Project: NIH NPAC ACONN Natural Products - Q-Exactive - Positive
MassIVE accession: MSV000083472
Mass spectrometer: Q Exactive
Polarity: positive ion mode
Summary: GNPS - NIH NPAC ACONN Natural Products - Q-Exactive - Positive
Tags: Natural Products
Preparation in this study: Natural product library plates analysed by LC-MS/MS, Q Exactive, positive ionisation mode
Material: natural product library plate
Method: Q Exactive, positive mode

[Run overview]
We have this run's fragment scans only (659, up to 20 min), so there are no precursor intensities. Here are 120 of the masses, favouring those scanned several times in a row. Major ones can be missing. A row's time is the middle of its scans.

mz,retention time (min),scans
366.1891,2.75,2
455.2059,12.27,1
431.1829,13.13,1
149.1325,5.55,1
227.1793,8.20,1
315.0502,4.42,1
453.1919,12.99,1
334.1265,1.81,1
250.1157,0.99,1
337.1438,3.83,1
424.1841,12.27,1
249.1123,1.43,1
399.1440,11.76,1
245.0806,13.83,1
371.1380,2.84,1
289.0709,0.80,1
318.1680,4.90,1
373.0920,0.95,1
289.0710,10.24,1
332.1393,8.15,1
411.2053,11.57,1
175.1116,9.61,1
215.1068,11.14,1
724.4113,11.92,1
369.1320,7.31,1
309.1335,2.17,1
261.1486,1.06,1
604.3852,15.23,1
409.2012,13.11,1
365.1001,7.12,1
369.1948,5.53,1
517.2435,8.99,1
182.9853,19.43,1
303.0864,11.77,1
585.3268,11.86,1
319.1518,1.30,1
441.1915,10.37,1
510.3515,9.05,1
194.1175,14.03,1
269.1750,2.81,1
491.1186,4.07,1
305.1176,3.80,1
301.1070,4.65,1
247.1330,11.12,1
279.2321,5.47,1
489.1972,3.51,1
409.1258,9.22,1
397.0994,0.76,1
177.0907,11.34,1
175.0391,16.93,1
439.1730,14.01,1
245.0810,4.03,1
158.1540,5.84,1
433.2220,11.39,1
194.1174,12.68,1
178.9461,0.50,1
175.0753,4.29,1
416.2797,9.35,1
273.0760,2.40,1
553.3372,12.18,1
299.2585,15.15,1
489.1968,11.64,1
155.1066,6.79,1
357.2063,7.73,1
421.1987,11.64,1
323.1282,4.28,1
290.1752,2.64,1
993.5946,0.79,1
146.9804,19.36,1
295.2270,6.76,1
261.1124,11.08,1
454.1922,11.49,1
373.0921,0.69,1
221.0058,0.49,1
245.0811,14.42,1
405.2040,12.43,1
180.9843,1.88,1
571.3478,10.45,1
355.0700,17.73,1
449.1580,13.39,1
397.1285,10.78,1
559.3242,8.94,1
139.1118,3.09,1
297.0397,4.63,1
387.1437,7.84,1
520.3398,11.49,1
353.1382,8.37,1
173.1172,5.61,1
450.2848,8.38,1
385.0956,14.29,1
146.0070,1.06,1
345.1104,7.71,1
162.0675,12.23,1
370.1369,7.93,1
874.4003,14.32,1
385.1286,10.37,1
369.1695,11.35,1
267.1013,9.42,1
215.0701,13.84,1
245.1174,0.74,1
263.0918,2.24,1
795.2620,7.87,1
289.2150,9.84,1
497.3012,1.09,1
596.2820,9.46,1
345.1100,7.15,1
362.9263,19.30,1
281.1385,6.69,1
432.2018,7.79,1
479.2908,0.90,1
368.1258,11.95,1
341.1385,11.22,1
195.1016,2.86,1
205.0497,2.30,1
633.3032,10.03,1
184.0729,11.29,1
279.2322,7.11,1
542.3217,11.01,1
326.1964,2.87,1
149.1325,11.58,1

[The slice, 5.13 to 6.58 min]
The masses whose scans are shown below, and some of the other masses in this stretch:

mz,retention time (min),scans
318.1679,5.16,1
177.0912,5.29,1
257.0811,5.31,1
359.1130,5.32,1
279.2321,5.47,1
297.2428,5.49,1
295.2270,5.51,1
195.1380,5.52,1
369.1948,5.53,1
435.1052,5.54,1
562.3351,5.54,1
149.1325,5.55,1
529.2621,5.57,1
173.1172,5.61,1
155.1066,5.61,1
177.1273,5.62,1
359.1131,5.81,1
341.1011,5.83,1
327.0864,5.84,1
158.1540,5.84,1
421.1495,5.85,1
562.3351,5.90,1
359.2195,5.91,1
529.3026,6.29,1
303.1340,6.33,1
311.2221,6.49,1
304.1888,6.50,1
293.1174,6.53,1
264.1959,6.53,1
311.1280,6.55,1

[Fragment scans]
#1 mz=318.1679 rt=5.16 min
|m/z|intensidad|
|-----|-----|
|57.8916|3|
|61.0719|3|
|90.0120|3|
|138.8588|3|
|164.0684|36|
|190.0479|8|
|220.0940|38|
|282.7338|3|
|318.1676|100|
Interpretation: C16H25NNaO4+; most likely C16H25NO4 as [M+Na]+. No structure assigned.
Peak formulas, by exact mass:
- 318.1676 = C16H25NNaO4+ (precursor)
- 220.0940 = C10H15NNaO3+
- 190.0479 = C8H9NNaO3+
- 164.0684 = C7H11NNaO2+

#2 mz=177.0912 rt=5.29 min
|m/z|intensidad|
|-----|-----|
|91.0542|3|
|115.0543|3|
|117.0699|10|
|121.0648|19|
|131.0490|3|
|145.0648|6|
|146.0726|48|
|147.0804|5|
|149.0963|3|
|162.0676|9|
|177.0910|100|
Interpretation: Composition C11H13O2+; not identified further.
Peak formulas, by exact mass:
- 177.0910 = C11H13O2+ (precursor)
- 162.0676 = C10H10O2+•
- 149.0963 = C10H13O+
- 147.0804 = C10H11O+
- 146.0726 = C10H10O+•
- 145.0648 = C10H9O+
- 131.0490 = C9H7O+
- 121.0648 = C8H9O+
- 117.0699 = C9H9+
- 115.0543 = C9H7+
- 91.0542 = C7H7+

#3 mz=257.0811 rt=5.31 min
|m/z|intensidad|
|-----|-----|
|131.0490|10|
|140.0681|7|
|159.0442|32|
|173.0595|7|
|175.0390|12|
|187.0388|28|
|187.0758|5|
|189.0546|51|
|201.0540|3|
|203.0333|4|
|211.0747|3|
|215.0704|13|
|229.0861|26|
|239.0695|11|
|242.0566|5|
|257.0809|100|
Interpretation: Composition C15H13O4+; not identified further. Class: Coumarins and derivatives. Possibly formed in the source.
Peak formulas, by exact mass:
- 257.0809 = C15H13O4+ (precursor)
- 239.0695 = C15H11O3+
- 229.0861 = C14H13O3+
- 215.0704 = C13H11O3+
- 211.0747 = C14H11O2+
- 203.0333 = C11H7O4+
- 201.0540 = C12H9O3+
- 189.0546 = C11H9O3+
- 187.0758 = C12H11O2+
- 187.0388 = C11H7O3+
- 175.0390 = C10H7O3+
- 173.0595 = C11H9O2+
- 159.0442 = C10H7O2+
- 131.0490 = C9H7O+

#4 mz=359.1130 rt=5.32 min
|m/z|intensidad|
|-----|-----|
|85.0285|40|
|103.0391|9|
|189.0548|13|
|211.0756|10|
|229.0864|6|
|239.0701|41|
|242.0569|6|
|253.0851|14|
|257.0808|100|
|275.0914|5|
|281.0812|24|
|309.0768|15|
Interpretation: Composition C19H19O7+; not identified further.
Peak formulas, by exact mass:
- 309.0768 = C18H13O5+
- 281.0812 = C17H13O4+
- 275.0914 = C15H15O5+
- 257.0808 = C15H13O4+
- 253.0851 = C16H13O3+
- 239.0701 = C15H11O3+
- 229.0864 = C14H13O3+
- 211.0756 = C14H11O2+
- 189.0548 = C11H9O3+
- 103.0391 = C4H7O3+
- 85.0285 = C4H5O2+

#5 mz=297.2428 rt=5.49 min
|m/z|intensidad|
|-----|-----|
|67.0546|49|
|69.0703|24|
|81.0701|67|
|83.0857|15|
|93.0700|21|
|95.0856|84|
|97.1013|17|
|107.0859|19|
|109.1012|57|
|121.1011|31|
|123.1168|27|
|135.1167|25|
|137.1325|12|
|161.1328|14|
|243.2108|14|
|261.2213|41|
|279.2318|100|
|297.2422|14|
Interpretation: Composition C18H33O3+; not identified further.
Peak formulas, by exact mass:
- 297.2422 = C18H33O3+ (precursor)
- 279.2318 = C18H31O2+
- 261.2213 = C18H29O+
- 243.2108 = C18H27+
- 161.1328 = C12H17+
- 137.1325 = C10H17+
- 135.1167 = C10H15+
- 123.1168 = C9H15+
- 121.1011 = C9H13+
- 109.1012 = C8H13+
- 107.0859 = C8H11+
- 97.1013 = C7H13+
- 95.0856 = C7H11+
- 93.0700 = C7H9+
- 83.0857 = C6H11+
- 81.0701 = C6H9+
- 69.0703 = C5H9+
- 67.0546 = C5H7+

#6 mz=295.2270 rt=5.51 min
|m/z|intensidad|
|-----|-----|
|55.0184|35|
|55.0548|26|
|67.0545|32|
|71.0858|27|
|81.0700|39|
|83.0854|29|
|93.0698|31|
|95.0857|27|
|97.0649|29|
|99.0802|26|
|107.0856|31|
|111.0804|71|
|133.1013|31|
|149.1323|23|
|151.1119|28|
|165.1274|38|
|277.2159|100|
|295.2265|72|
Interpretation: Composition C18H31O3+; not identified further.
Peak formulas, by exact mass:
- 295.2265 = C18H31O3+ (precursor)
- 277.2159 = C18H29O2+
- 165.1274 = C11H17O+
- 151.1119 = C10H15O+
- 149.1323 = C11H17+
- 133.1013 = C10H13+
- 111.0804 = C7H11O+
- 107.0856 = C8H11+
- 99.0802 = C6H11O+
- 97.0649 = C6H9O+
- 95.0857 = C7H11+
- 93.0698 = C7H9+
- 83.0854 = C6H11+
- 81.0700 = C6H9+
- 71.0858 = C5H11+
- 67.0545 = C5H7+
- 55.0548 = C4H7+
- 55.0184 = C3H3O+

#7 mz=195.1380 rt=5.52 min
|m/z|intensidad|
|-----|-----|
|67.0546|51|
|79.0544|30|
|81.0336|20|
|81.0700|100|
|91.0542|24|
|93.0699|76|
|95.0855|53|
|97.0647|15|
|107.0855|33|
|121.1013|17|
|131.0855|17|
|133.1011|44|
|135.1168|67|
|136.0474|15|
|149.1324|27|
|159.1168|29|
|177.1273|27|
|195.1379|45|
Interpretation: Composition C12H19O2+; not identified further.
Peak formulas, by exact mass:
- 195.1379 = C12H19O2+ (precursor)
- 177.1273 = C12H17O+
- 159.1168 = C12H15+
- 149.1324 = C11H17+
- 135.1168 = C10H15+
- 133.1011 = C10H13+
- 131.0855 = C10H11+
- 121.1013 = C9H13+
- 107.0855 = C8H11+
- 97.0647 = C6H9O+
- 95.0855 = C7H11+
- 93.0699 = C7H9+
- 91.0542 = C7H7+
- 81.0700 = C6H9+
- 81.0336 = C5H5O+
- 79.0544 = C6H7+
- 67.0546 = C5H7+

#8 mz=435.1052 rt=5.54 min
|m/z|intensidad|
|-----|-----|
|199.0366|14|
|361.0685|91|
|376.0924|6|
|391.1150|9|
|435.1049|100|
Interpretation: Best ion formula, uncertain: C22H20NaO8+.
Peak formulas, by exact mass:
- 435.1049 = C22H20NaO8+ (precursor)
- 391.1150 = C21H20NaO6+
- 361.0685 = C19H14NaO6+
- 199.0366 = C10H8NaO3+

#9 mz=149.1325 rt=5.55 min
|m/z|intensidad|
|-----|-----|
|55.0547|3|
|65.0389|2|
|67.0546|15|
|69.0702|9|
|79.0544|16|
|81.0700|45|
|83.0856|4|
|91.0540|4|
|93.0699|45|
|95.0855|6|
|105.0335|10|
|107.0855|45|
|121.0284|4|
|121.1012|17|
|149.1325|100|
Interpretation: Composition C11H17+; not identified further.
Peak formulas, by exact mass:
- 149.1325 = C11H17+ (precursor)
- 121.1012 = C9H13+
- 107.0855 = C8H11+
- 95.0855 = C7H11+
- 93.0699 = C7H9+
- 91.0540 = C7H7+
- 83.0856 = C6H11+
- 81.0700 = C6H9+
- 79.0544 = C6H7+
- 69.0702 = C5H9+
- 67.0546 = C5H7+
- 65.0389 = C5H5+
- 55.0547 = C4H7+

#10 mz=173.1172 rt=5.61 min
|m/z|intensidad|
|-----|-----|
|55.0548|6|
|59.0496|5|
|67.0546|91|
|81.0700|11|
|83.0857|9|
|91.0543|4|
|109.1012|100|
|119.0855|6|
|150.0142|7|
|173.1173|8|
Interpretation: Composition C9H17O3+; not identified further.
Peak formulas, by exact mass:
- 173.1173 = C9H17O3+ (precursor)
- 119.0855 = C9H11+
- 109.1012 = C8H13+
- 91.0543 = C7H7+
- 83.0857 = C6H11+
- 81.0700 = C6H9+
- 67.0546 = C5H7+
- 59.0496 = C3H7O+
- 55.0548 = C4H7+

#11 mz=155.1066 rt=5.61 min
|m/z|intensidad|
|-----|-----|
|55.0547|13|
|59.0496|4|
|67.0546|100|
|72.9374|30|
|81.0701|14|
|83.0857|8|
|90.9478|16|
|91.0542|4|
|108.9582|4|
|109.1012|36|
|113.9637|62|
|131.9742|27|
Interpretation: C9H15O2+; most likely C9H14O2 as [M+H]+. No structure assigned.
Peak formulas, by exact mass:
- 109.1012 = C8H13+
- 91.0542 = C7H7+
- 83.0857 = C6H11+
- 81.0701 = C6H9+
- 67.0546 = C5H7+
- 59.0496 = C3H7O+
- 55.0547 = C4H7+

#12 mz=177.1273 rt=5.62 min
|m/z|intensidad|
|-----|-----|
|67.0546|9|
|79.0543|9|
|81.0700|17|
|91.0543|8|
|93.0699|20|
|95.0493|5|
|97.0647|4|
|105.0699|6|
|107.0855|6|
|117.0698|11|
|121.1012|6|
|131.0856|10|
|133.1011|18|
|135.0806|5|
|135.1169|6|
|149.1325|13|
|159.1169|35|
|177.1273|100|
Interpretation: Composition C12H17O+; not identified further.
Peak formulas, by exact mass:
- 177.1273 = C12H17O+ (precursor)
- 159.1169 = C12H15+
- 149.1325 = C11H17+
- 135.1169 = C10H15+
- 135.0806 = C9H11O+
- 133.1011 = C10H13+
- 131.0856 = C10H11+
- 121.1012 = C9H13+
- 117.0698 = C9H9+
- 107.0855 = C8H11+
- 105.0699 = C8H9+
- 97.0647 = C6H9O+
- 95.0493 = C6H7O+
- 93.0699 = C7H9+
- 91.0543 = C7H7+
- 81.0700 = C6H9+
- 79.0543 = C6H7+
- 67.0546 = C5H7+

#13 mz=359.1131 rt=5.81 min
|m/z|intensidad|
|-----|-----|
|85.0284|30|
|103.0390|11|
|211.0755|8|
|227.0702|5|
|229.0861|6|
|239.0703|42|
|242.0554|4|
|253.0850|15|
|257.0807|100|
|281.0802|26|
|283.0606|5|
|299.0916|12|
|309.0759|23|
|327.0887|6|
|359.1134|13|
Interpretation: C19H19O7+; most likely C19H18O7 as [M+H]+. No structure assigned.
Ranked candidates for C19H18O7 [M+H]+:
- Spectomycin A2, COC(=CC(=O)O)C1c2cc3cccc(O)c3c(O)c2C(=O)CC1(C)O: 26%
- B-norviridin enol, COC1C(=O)C(=CO)C2(O)C(=O)c3c(ccc4c3CCC4=O)C2(C)C1O: 8%
- Penixanthone D, COC(=O)C1CC23C(=O)C=C(C)C1(O)C2(C)Oc1cccc(O)c1C3=O: 8%
- not listed: 58%
Peak formulas, by exact mass:
- 359.1134 = C19H19O7+ (precursor)
- 309.0759 = C18H13O5+
- 299.0916 = C17H15O5+
- 283.0606 = C16H11O5+
- 281.0802 = C17H13O4+
- 257.0807 = C15H13O4+
- 253.0850 = C16H13O3+
- 239.0703 = C15H11O3+
- 229.0861 = C14H13O3+
- 227.0702 = C14H11O3+
- 211.0755 = C14H11O2+
- 103.0390 = C4H7O3+
- 85.0284 = C4H5O2+

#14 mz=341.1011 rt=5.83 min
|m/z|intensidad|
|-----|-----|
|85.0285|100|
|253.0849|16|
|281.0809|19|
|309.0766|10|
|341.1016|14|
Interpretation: Best ion formula, uncertain: C19H17O6+.
Peak formulas, by exact mass:
- 341.1016 = C19H17O6+ (precursor)
- 309.0766 = C18H13O5+
- 281.0809 = C17H13O4+
- 85.0285 = C4H5O2+

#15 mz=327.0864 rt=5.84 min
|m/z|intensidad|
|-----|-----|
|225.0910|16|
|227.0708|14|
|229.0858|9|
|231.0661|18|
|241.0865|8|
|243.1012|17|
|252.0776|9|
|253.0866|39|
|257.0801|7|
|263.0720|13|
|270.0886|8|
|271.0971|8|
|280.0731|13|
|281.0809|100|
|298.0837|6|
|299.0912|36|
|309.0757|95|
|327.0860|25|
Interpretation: Composition C18H15O6+; not identified further.
Peak formulas, by exact mass:
- 327.0860 = C18H15O6+ (precursor)
- 309.0757 = C18H13O5+
- 299.0912 = C17H15O5+
- 281.0809 = C17H13O4+
- 280.0731 = C17H12O4+•
- 271.0971 = C16H15O4+
- 257.0801 = C15H13O4+
- 253.0866 = C16H13O3+
- 243.1012 = C15H15O3+
- 241.0865 = C15H13O3+
- 231.0661 = C13H11O4+
- 229.0858 = C14H13O3+
- 227.0708 = C14H11O3+
- 225.0910 = C15H13O2+

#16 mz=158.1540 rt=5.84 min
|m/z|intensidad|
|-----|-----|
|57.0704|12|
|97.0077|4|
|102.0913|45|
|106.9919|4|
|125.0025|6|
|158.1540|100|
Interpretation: C9H20NO+; most likely C9H19NO as [M+H]+. No structure assigned.
Peak formulas, by exact mass:
- 158.1540 = C9H20NO+ (precursor)
- 102.0913 = C5H12NO+
- 57.0704 = C4H9+

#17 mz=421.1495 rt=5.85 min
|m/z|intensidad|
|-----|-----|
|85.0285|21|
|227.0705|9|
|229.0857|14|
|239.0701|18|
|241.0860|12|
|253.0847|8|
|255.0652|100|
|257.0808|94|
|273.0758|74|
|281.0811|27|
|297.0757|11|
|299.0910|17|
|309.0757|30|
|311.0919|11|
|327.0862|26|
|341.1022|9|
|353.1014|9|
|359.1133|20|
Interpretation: [M+H]+ of C21H24O9; a weak lead is Chromomycinone, COC(C(=O)C(O)C(C)O)C1Cc2cc3cc(O)c(C)c(O)c3c(O)c2C(=O)C1O or something close to it.
Ranked candidates for C21H24O9 [M+H]+:
- Chromomycinone, COC(C(=O)C(O)C(C)O)C1Cc2cc3cc(O)c(C)c(O)c3c(O)c2C(=O)C1O: 32%
- Mensacarcin, COc1cccc2c1C(OC)C13OC1(C2=O)C(O)C(C)C(O)(C(=O)C1OC1C)C3O: 3%
- not listed: 65%
Peak formulas, by exact mass:
- 359.1133 = C19H19O7+
- 353.1014 = C20H17O6+
- 341.1022 = C19H17O6+
- 327.0862 = C18H15O6+
- 311.0919 = C18H15O5+
- 309.0757 = C18H13O5+
- 299.0910 = C17H15O5+
- 273.0758 = C15H13O5+
- 257.0808 = C15H13O4+
- 255.0652 = C15H11O4+
- 241.0860 = C15H13O3+
- 239.0701 = C15H11O3+
- 229.0857 = C14H13O3+
- 227.0705 = C14H11O3+
- 85.0285 = C4H5O2+

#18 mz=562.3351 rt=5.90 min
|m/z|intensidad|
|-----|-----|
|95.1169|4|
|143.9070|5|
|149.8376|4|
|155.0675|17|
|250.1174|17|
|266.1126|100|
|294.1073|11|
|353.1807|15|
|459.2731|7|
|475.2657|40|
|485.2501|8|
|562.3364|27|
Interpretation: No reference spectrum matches. Candidate ion formulas, none certain: C29H49NNaO8+ 0.40.

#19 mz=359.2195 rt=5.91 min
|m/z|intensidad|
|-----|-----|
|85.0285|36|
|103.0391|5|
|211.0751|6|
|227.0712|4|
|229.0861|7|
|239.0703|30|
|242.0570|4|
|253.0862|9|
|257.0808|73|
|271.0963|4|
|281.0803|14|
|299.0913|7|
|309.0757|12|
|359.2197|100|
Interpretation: Best ion formula, uncertain: C20H32NaO4+. Another ion of the same compound would help confirm this.

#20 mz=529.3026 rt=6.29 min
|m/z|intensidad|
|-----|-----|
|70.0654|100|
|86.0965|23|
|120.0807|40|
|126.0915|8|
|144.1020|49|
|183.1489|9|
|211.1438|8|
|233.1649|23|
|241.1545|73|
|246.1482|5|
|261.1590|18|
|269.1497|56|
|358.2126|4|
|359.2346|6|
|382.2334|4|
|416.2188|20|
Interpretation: C28H41N4O6+; most likely C28H40N4O6 as [M+H]+. No structure assigned. Class: Carboxylic acids and derivatives.
Peak formulas, by exact mass:
- 416.2188 = C22H30N3O5+
- 382.2334 = C19H32N3O5+
- 358.2126 = C20H28N3O3+
- 269.1497 = C13H21N2O4+
- 261.1590 = C15H21N2O2+
- 246.1482 = C15H20NO2+
- 241.1545 = C12H21N2O3+
- 233.1649 = C14H21N2O+
- 211.1438 = C11H19N2O2+
- 183.1489 = C10H19N2O+
- 144.1020 = C7H14NO2+
- 126.0915 = C7H12NO+
- 120.0807 = C8H10N+
- 86.0965 = C5H12N+
- 70.0654 = C4H8N+

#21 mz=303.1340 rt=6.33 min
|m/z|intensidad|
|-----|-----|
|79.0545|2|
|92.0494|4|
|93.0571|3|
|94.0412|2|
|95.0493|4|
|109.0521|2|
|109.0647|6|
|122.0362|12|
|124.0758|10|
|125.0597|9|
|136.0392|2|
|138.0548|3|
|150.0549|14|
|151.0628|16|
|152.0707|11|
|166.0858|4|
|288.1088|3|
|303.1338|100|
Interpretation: Composition C16H19N2O4+; not identified further.
Peak formulas, by exact mass:
- 303.1338 = C16H19N2O4+ (precursor)
- 166.0858 = C9H12NO2+
- 152.0707 = C8H10NO2+
- 151.0628 = C8H9NO2+•
- 150.0549 = C8H8NO2+
- 138.0548 = C7H8NO2+
- 136.0392 = C7H6NO2+
- 125.0597 = C7H9O2+
- 124.0758 = C7H10NO+
- 122.0362 = C7H6O2+•
- 109.0647 = C7H9O+
- 109.0521 = C6H7NO+•
- 95.0493 = C6H7O+
- 94.0412 = C6H6O+•
- 93.0571 = C6H7N+•
- 92.0494 = C6H6N+
- 79.0545 = C6H7+

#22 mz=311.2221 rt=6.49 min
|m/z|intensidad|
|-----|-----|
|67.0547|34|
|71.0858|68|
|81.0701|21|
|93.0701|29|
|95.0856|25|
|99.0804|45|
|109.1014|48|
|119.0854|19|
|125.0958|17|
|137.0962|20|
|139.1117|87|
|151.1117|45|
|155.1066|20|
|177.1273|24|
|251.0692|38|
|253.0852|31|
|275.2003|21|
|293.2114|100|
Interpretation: Composition C18H31O4+; not identified further.
Peak formulas, by exact mass:
- 293.2114 = C18H29O3+
- 275.2003 = C18H27O2+
- 177.1273 = C12H17O+
- 155.1066 = C9H15O2+
- 151.1117 = C10H15O+
- 139.1117 = C9H15O+
- 137.0962 = C9H13O+
- 125.0958 = C8H13O+
- 119.0854 = C9H11+
- 109.1014 = C8H13+
- 99.0804 = C6H11O+
- 95.0856 = C7H11+
- 93.0701 = C7H9+
- 81.0701 = C6H9+
- 71.0858 = C5H11+
- 67.0547 = C5H7+

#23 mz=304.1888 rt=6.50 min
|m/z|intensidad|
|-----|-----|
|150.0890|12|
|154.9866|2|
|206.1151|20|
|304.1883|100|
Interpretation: C16H27NNaO3+; most likely C16H27NO3 as [M+Na]+. No structure assigned.
Peak formulas, by exact mass:
- 304.1883 = C16H27NNaO3+ (precursor)
- 206.1151 = C10H17NNaO2+
- 150.0890 = C7H13NNaO+

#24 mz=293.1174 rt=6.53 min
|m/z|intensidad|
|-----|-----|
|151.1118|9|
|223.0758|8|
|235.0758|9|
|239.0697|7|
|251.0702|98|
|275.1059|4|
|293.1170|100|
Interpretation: Composition C19H17O3+; not identified further.
Peak formulas, by exact mass:
- 293.1170 = C19H17O3+ (precursor)
- 275.1059 = C19H15O2+
- 251.0702 = C16H11O3+
- 239.0697 = C15H11O3+
- 235.0758 = C16H11O2+
- 223.0758 = C15H11O2+

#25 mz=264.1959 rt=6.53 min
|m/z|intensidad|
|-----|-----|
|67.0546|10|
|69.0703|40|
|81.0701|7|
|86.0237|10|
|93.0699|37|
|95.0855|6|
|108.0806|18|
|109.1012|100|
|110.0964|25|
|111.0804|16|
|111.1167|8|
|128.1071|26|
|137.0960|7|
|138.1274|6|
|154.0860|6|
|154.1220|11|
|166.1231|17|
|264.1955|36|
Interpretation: Composition C16H26NO2+; not identified further.
Peak formulas, by exact mass:
- 264.1955 = C16H26NO2+ (precursor)
- 166.1231 = C10H16NO+
- 154.1220 = C9H16NO+
- 154.0860 = C8H12NO2+
- 138.1274 = C9H16N+
- 137.0960 = C9H13O+
- 128.1071 = C7H14NO+
- 111.1167 = C8H15+
- 111.0804 = C7H11O+
- 110.0964 = C7H12N+
- 109.1012 = C8H13+
- 108.0806 = C7H10N+
- 95.0855 = C7H11+
- 93.0699 = C7H9+
- 86.0237 = C3H4NO2+
- 81.0701 = C6H9+
- 69.0703 = C5H9+
- 67.0546 = C5H7+

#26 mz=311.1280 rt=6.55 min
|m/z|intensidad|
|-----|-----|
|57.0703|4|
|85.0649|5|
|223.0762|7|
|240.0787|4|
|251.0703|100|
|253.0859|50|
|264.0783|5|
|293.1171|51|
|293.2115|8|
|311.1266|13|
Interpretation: Composition C19H19O4+; not identified further.
Peak formulas, by exact mass:
- 311.1266 = C19H19O4+ (precursor)
- 293.1171 = C19H17O3+
- 253.0859 = C16H13O3+
- 251.0703 = C16H11O3+
- 223.0762 = C15H11O2+
- 85.0649 = C5H9O+
- 57.0703 = C4H9+

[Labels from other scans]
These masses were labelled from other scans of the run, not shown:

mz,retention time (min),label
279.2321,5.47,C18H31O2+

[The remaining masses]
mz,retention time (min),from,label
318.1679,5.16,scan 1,probably C16H25NO4 [M+Na]+
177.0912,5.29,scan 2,C11H13O2+
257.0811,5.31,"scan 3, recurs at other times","C15H13O4+ (perhaps background, or a peak's tail)"
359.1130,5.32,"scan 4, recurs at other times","C19H19O7+ (perhaps background, or a peak's tail)"
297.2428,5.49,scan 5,C18H33O3+
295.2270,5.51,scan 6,C18H31O3+
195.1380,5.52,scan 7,C12H19O2+
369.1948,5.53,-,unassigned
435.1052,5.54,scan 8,tentatively C22H20NaO8+
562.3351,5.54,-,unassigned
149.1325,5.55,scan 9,C11H17+
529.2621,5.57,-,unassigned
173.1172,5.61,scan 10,C9H17O3+
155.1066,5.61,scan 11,probably C9H14O2 [M+H]+
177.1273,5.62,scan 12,C12H17O+
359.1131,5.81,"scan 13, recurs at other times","probably C19H18O7 [M+H]+ (perhaps background, or a peak's tail)"
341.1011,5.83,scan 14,tentatively C19H17O6+
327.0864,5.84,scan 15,C18H15O6+
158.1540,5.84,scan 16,probably C9H19NO [M+H]+
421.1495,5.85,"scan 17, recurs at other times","tentatively Chromomycinone or an isomer, C21H24O9 [M+H]+ (perhaps background, or a peak's tail)"
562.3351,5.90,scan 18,unassigned
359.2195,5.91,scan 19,tentatively C20H32NaO4+
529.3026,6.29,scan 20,probably C28H40N4O6 [M+H]+
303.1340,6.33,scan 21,C16H19N2O4+
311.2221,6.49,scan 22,C18H31O4+
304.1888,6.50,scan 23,probably C16H27NO3 [M+Na]+
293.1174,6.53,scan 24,C19H17O3+
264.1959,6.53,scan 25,C16H26NO2+
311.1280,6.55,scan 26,C19H19O4+